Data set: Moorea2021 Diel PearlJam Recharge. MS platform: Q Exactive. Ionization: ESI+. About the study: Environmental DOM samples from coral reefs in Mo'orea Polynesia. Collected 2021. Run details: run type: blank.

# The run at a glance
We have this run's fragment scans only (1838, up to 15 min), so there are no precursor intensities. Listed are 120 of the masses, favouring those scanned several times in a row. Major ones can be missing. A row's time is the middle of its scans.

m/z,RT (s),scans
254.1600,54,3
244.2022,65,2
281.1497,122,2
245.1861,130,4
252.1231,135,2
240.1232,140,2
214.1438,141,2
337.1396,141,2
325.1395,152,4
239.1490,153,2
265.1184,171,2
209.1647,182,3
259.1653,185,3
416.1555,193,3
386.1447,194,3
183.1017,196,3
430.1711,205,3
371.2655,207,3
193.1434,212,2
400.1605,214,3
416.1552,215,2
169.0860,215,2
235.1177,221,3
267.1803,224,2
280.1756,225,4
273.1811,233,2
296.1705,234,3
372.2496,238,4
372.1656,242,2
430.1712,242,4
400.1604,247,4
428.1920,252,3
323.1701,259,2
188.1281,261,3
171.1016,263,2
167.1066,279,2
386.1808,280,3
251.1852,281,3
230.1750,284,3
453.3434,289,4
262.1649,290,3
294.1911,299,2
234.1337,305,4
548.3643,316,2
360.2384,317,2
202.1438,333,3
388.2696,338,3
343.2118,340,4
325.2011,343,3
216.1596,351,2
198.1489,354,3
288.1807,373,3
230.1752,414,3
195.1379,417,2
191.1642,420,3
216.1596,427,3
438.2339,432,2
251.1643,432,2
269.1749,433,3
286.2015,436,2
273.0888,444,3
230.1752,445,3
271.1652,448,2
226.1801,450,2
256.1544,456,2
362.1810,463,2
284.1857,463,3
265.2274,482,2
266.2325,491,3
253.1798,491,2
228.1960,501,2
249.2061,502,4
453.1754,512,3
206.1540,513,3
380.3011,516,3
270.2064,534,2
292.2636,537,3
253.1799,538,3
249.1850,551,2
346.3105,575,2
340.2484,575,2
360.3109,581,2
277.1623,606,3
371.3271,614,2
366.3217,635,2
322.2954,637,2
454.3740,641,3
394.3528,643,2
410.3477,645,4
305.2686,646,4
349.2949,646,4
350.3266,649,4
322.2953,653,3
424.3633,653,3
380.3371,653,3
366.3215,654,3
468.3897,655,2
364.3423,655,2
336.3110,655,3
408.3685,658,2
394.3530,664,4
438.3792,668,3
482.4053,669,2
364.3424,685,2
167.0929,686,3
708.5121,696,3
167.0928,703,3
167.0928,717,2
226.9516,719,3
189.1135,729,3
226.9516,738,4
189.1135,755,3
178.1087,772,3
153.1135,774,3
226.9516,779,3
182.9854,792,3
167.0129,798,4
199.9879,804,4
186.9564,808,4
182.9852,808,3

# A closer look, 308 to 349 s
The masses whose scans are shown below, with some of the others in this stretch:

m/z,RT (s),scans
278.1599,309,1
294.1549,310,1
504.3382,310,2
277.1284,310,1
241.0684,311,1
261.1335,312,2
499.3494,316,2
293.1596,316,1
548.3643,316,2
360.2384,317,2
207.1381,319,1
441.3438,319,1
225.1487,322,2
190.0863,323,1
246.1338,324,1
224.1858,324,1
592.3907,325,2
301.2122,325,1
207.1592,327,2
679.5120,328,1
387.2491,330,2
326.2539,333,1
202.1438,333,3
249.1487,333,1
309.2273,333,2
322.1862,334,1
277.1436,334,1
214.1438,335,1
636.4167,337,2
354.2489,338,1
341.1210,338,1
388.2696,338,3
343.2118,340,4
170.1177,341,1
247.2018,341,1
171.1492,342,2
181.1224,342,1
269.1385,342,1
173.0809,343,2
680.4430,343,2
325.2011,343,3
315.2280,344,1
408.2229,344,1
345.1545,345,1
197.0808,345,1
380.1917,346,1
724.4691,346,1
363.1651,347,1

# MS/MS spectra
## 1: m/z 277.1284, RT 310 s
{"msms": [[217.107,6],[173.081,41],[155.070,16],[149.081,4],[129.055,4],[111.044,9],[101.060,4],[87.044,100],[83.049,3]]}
Assigned product ions: 217.107 C10H17O5+, 173.081 C8H13O4+, 155.070 C8H11O3+, 111.044 C6H7O2+, 101.060 C5H9O2+, 87.044 C4H7O2+. Likely formula C12H20O7 ([M+H]+, ion C12H21O7+).
Structure candidates for C12H20O7 [M+H]+, most likely first: 6-[2-(2-acetyloxyethoxy)ethoxy]-6-oxohexanoic acid, CC(=O)OCCOCCOC(=O)CCCCC(=O)O (in silico) 19%; not listed 81%

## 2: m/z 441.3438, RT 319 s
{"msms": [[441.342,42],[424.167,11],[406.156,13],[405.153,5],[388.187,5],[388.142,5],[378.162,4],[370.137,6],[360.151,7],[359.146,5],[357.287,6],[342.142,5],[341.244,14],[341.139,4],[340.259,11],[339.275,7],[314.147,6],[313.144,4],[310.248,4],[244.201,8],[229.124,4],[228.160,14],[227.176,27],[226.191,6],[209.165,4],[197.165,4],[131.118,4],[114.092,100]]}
Fragments: 341.244 C18H33N2O4+, 227.176 C12H23N2O2+, 114.092 C6H12NO+. Likely formula C23H44N4O4 ([M+H]+, ion C23H45N4O4+).

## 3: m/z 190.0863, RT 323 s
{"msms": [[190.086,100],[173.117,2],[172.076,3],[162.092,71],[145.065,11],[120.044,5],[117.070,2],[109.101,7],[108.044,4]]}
Assigned product ions: 162.092 C10H12NO+, 145.065 C10H9O+, 120.044 C7H6NO+, 108.044 C6H6NO+. The ion is C11H12NO2+.
Structure candidates for C11H13NO3 [M+H-H2O]+, most likely first: 2-(2-hydroxypropan-2-yl)-4H-1,4-benzoxazin-3-one, CC(C)(O)C1Oc2ccccc2NC1=O 5%; CC1(C)Oc2ccccc2NC1C(=O)O (in silico) 5%; not listed 90%

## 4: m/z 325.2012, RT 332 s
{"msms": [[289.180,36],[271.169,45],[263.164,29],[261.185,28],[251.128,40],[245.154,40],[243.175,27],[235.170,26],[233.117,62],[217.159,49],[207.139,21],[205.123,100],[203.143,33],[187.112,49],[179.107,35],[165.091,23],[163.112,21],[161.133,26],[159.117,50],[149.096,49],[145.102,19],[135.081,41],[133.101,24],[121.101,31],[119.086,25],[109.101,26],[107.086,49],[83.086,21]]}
Assigned ions: 217.159 C15H21O+, 205.123 C13H17O2+, 159.117 C12H15+, 107.086 C8H11+. The ion is C18H29O5+.

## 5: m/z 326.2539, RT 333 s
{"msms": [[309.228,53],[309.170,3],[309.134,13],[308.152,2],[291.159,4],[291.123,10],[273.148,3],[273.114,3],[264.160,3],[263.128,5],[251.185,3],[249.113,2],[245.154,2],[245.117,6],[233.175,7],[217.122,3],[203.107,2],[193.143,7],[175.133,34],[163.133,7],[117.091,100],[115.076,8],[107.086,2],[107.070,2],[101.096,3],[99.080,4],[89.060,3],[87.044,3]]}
Peaks explained: 309.228 C15H33O6+, 175.133 C9H19O3+, 117.091 C6H13O2+. Likely formula C15H32O6 ([M+NH4]+, ion C15H36NO6+).

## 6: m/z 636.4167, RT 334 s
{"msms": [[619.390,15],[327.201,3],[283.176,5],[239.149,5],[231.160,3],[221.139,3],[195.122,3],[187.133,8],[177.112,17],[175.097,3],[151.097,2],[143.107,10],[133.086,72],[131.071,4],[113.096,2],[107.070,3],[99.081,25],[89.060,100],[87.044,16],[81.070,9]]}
Assigned product ions: 133.086 C6H13O3+, 89.060 C4H9O2+. Likely formula C28H58O14 ([M+NH4]+, ion C28H62NO14+).

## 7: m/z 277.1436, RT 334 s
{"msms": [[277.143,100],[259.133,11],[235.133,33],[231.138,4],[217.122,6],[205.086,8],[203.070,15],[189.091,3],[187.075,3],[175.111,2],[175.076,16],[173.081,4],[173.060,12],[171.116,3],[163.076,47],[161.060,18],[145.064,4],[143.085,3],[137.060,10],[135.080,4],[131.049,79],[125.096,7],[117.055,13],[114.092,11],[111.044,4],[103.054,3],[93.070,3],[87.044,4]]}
Fragment formulas: 163.076 C10H11O2+, 131.049 C9H7O+. The ion is C16H21O4+.

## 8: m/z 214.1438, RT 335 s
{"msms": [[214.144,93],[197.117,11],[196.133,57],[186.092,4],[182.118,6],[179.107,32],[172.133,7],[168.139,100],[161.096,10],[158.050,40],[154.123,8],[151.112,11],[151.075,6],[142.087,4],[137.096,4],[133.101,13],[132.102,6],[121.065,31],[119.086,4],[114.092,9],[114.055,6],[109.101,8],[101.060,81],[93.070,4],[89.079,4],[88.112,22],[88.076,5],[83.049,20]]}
Assigned ions: 196.133 C11H18NO2+, 168.139 C10H18NO+, 101.060 C5H9O2+. Likely formula C11H19NO3 ([M+H]+, ion C11H20NO3+).

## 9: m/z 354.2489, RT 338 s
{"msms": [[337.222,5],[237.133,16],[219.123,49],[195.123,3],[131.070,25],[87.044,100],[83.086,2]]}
Fragments: 237.133 C10H21O6+, 131.070 C6H11O3+, 87.044 C4H7O2+. Likely formula C16H32O7 ([M+NH4]+, ion C16H36NO7+).

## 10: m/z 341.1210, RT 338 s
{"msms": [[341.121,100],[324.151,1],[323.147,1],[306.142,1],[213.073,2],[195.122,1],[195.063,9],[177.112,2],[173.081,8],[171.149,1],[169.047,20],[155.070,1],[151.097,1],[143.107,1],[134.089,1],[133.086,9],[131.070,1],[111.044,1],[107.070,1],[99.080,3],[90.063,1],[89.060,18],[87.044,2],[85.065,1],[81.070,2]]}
Assigned product ions: 195.063 C8H12NaO4+, 173.081 C8H13O4+, 169.047 C6H10NaO4+, 133.086 C6H13O3+, 99.080 C6H11O+, 89.060 C4H9O2+. Likely formula C14H22O8 ([M+Na]+, ion C14H22NaO8+).

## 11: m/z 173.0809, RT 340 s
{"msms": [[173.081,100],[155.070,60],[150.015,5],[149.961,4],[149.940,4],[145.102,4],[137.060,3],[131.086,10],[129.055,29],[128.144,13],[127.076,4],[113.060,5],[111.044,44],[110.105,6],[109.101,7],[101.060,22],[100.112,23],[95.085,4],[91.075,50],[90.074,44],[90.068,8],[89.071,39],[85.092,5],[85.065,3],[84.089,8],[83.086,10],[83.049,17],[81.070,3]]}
Fragments: 155.070 C8H11O3+, 111.044 C6H7O2+, 91.075 C4H11O2+. The ion is C8H13O4+. Possibly formed in the source.

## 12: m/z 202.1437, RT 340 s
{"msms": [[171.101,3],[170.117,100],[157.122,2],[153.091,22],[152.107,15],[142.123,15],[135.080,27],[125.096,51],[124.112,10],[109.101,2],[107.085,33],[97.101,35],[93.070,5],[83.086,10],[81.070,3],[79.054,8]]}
Fragment formulas: 170.117 C9H16NO2+, 125.096 C8H13O+, 97.101 C7H13+. The ion is C10H20NO3+.

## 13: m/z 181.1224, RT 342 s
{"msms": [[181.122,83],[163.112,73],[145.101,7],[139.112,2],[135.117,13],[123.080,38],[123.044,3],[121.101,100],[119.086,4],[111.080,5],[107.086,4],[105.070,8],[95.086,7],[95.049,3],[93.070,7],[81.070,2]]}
Peaks explained: 163.112 C11H15O+, 123.080 C8H11O+, 121.101 C9H13+. The ion is C11H17O2+.

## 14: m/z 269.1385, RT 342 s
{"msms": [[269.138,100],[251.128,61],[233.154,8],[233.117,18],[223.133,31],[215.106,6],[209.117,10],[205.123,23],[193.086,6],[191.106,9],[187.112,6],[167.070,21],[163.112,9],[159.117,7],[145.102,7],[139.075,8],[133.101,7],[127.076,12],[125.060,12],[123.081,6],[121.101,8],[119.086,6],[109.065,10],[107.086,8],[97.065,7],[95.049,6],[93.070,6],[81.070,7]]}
Assigned product ions: 251.128 C14H19O4+, 223.133 C13H19O3+, 205.123 C13H17O2+. The ion is C14H21O5+.

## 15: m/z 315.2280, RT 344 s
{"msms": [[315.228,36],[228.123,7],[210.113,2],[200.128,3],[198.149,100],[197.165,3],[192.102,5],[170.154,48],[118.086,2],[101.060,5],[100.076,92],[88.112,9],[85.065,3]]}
Fragments: 198.149 C11H20NO2+, 170.154 C10H20NO+, 100.076 C5H10NO+. The ion is C16H31N2O4+.

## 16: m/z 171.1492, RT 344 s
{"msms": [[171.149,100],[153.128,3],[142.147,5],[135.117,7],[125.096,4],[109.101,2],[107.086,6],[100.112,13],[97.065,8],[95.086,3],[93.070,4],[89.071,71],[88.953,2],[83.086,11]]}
Likely formula C9H18N2O ([M+H]+, ion C9H19N2O+).

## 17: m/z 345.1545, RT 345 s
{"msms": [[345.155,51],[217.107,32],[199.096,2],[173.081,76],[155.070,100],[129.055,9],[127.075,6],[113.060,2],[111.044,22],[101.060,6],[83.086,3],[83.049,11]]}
Peaks explained: 217.107 C10H17O5+, 173.081 C8H13O4+, 155.070 C8H11O3+, 129.055 C6H9O3+, 111.044 C6H7O2+, 83.049 C5H7O+. The ion is C16H25O8+.

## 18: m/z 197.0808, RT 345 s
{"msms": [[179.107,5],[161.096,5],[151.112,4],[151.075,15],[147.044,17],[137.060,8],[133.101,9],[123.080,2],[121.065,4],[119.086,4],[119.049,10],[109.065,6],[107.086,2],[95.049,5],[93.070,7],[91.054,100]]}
Assigned product ions: 147.044 C9H7O2+, 91.054 C7H7+. Likely formula C10H12O4 ([M+H]+, ion C10H13O4+).

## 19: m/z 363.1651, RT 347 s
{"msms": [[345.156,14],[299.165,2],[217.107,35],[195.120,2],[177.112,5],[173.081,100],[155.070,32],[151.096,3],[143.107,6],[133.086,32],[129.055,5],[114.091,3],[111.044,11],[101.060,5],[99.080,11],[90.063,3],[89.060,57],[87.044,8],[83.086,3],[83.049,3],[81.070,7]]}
Assigned ions: 217.107 C10H17O5+, 173.081 C8H13O4+, 155.070 C8H11O3+, 133.086 C6H13O3+, 111.044 C6H7O2+, 89.060 C4H9O2+. [M+H]+ of C16H26O9; best candidate, uncertain: O=C(O)CCCCC(=O)OCCOCCOC(=O)CCCCC(=O)O.
Structure candidates for C16H26O9 [M+H]+, most likely first: O=C(O)CCCCC(=O)OCCOCCOC(=O)CCCCC(=O)O 57%; not listed 43%

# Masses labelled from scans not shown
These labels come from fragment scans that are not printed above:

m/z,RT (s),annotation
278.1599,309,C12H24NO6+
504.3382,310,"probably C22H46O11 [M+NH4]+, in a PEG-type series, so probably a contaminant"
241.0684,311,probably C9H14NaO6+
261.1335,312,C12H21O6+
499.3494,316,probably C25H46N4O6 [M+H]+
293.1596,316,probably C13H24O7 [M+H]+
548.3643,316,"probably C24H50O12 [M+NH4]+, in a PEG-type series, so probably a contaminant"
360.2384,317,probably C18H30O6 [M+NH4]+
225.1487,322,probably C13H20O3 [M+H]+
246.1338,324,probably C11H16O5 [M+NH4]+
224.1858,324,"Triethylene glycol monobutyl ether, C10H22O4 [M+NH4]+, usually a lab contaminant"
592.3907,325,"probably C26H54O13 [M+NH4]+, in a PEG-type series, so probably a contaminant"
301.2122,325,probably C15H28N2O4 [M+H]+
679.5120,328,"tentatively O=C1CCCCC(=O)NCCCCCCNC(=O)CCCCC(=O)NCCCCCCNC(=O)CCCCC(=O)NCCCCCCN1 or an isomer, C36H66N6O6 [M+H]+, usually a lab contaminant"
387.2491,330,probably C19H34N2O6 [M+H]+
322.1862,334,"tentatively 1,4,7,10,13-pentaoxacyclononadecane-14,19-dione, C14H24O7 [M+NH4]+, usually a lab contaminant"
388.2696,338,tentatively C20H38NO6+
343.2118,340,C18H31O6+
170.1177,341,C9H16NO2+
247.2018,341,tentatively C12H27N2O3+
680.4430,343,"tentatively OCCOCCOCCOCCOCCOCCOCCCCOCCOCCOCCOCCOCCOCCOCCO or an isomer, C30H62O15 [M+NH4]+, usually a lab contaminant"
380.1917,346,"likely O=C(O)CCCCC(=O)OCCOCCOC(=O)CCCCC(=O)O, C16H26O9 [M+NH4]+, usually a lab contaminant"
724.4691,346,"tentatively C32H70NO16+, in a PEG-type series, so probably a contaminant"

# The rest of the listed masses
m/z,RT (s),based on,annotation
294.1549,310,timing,probably [M+NH4]+ of the molecule that gives 277.1284 (C12H20O7)
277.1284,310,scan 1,probably C12H20O7 [M+H]+
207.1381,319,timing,probably [M+H-H2O]+ of the molecule that gives 225.1487 (C13H20O3)
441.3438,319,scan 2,probably C23H44N4O4 [M+H]+
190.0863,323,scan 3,C11H12NO2+
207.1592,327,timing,"probably [M+H]+ of the molecule that gives 224.1858 (Triethylene glycol monobutyl ether), usually a lab contaminant"
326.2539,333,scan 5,probably C15H32O6 [M+NH4]+
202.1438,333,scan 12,C10H20NO3+
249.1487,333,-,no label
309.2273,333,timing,probably [M+H]+ of the molecule that gives 326.2539 (C15H32O6)
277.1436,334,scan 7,C16H21O4+
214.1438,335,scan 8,probably C11H19NO3 [M+H]+
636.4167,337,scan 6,"probably C28H58O14 [M+NH4]+, in a PEG-type series, so probably a contaminant"
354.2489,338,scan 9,probably C16H32O7 [M+NH4]+
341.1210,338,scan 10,probably C14H22O8 [M+Na]+
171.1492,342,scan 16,probably C9H18N2O [M+H]+
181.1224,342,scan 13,C11H17O2+
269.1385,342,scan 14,C14H21O5+
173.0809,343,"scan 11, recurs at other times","C8H13O4+ (perhaps background, or a peak's tail)"
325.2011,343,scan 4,C18H29O5+
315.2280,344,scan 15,C16H31N2O4+
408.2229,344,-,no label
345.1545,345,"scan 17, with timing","probably [M+H-H2O]+ of the molecule that gives 380.1917 (likely O=C(O)CCCCC(=O)OCCOCCOC(=O)CCCCC(=O)O), usually a lab contaminant"
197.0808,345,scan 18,probably C10H12O4 [M+H]+
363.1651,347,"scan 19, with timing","probably [M+H]+ of the molecule that gives 380.1917 (likely O=C(O)CCCCC(=O)OCCOCCOC(=O)CCCCC(=O)O), usually a lab contaminant"

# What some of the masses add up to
- At 310 s, 2 masses probably come from one molecule, C12H20O7: 277.1284 [M+H]+ and 294.1549 [M+NH4]+.
- At 322 s, 2 masses probably come from one molecule, C13H20O3: 225.1487 [M+H]+ and 207.1381 [M+H-H2O]+.
- At 324 s, 2 masses probably come from one molecule, Triethylene glycol monobutyl ether (C10H22O4), usually a lab contaminant: 224.1858 [M+NH4]+ and 207.1592 [M+H]+.
- At 333 s, 2 masses probably come from one molecule, C15H32O6: 326.2539 [M+NH4]+ and 309.2273 [M+H]+.
- At 346 s, 3 masses probably come from one molecule, likely O=C(O)CCCCC(=O)OCCOCCOC(=O)CCCCC(=O)O (C16H26O9), usually a lab contaminant: 380.1917 [M+NH4]+, 363.1651 [M+H]+ and 345.1545 [M+H-H2O]+.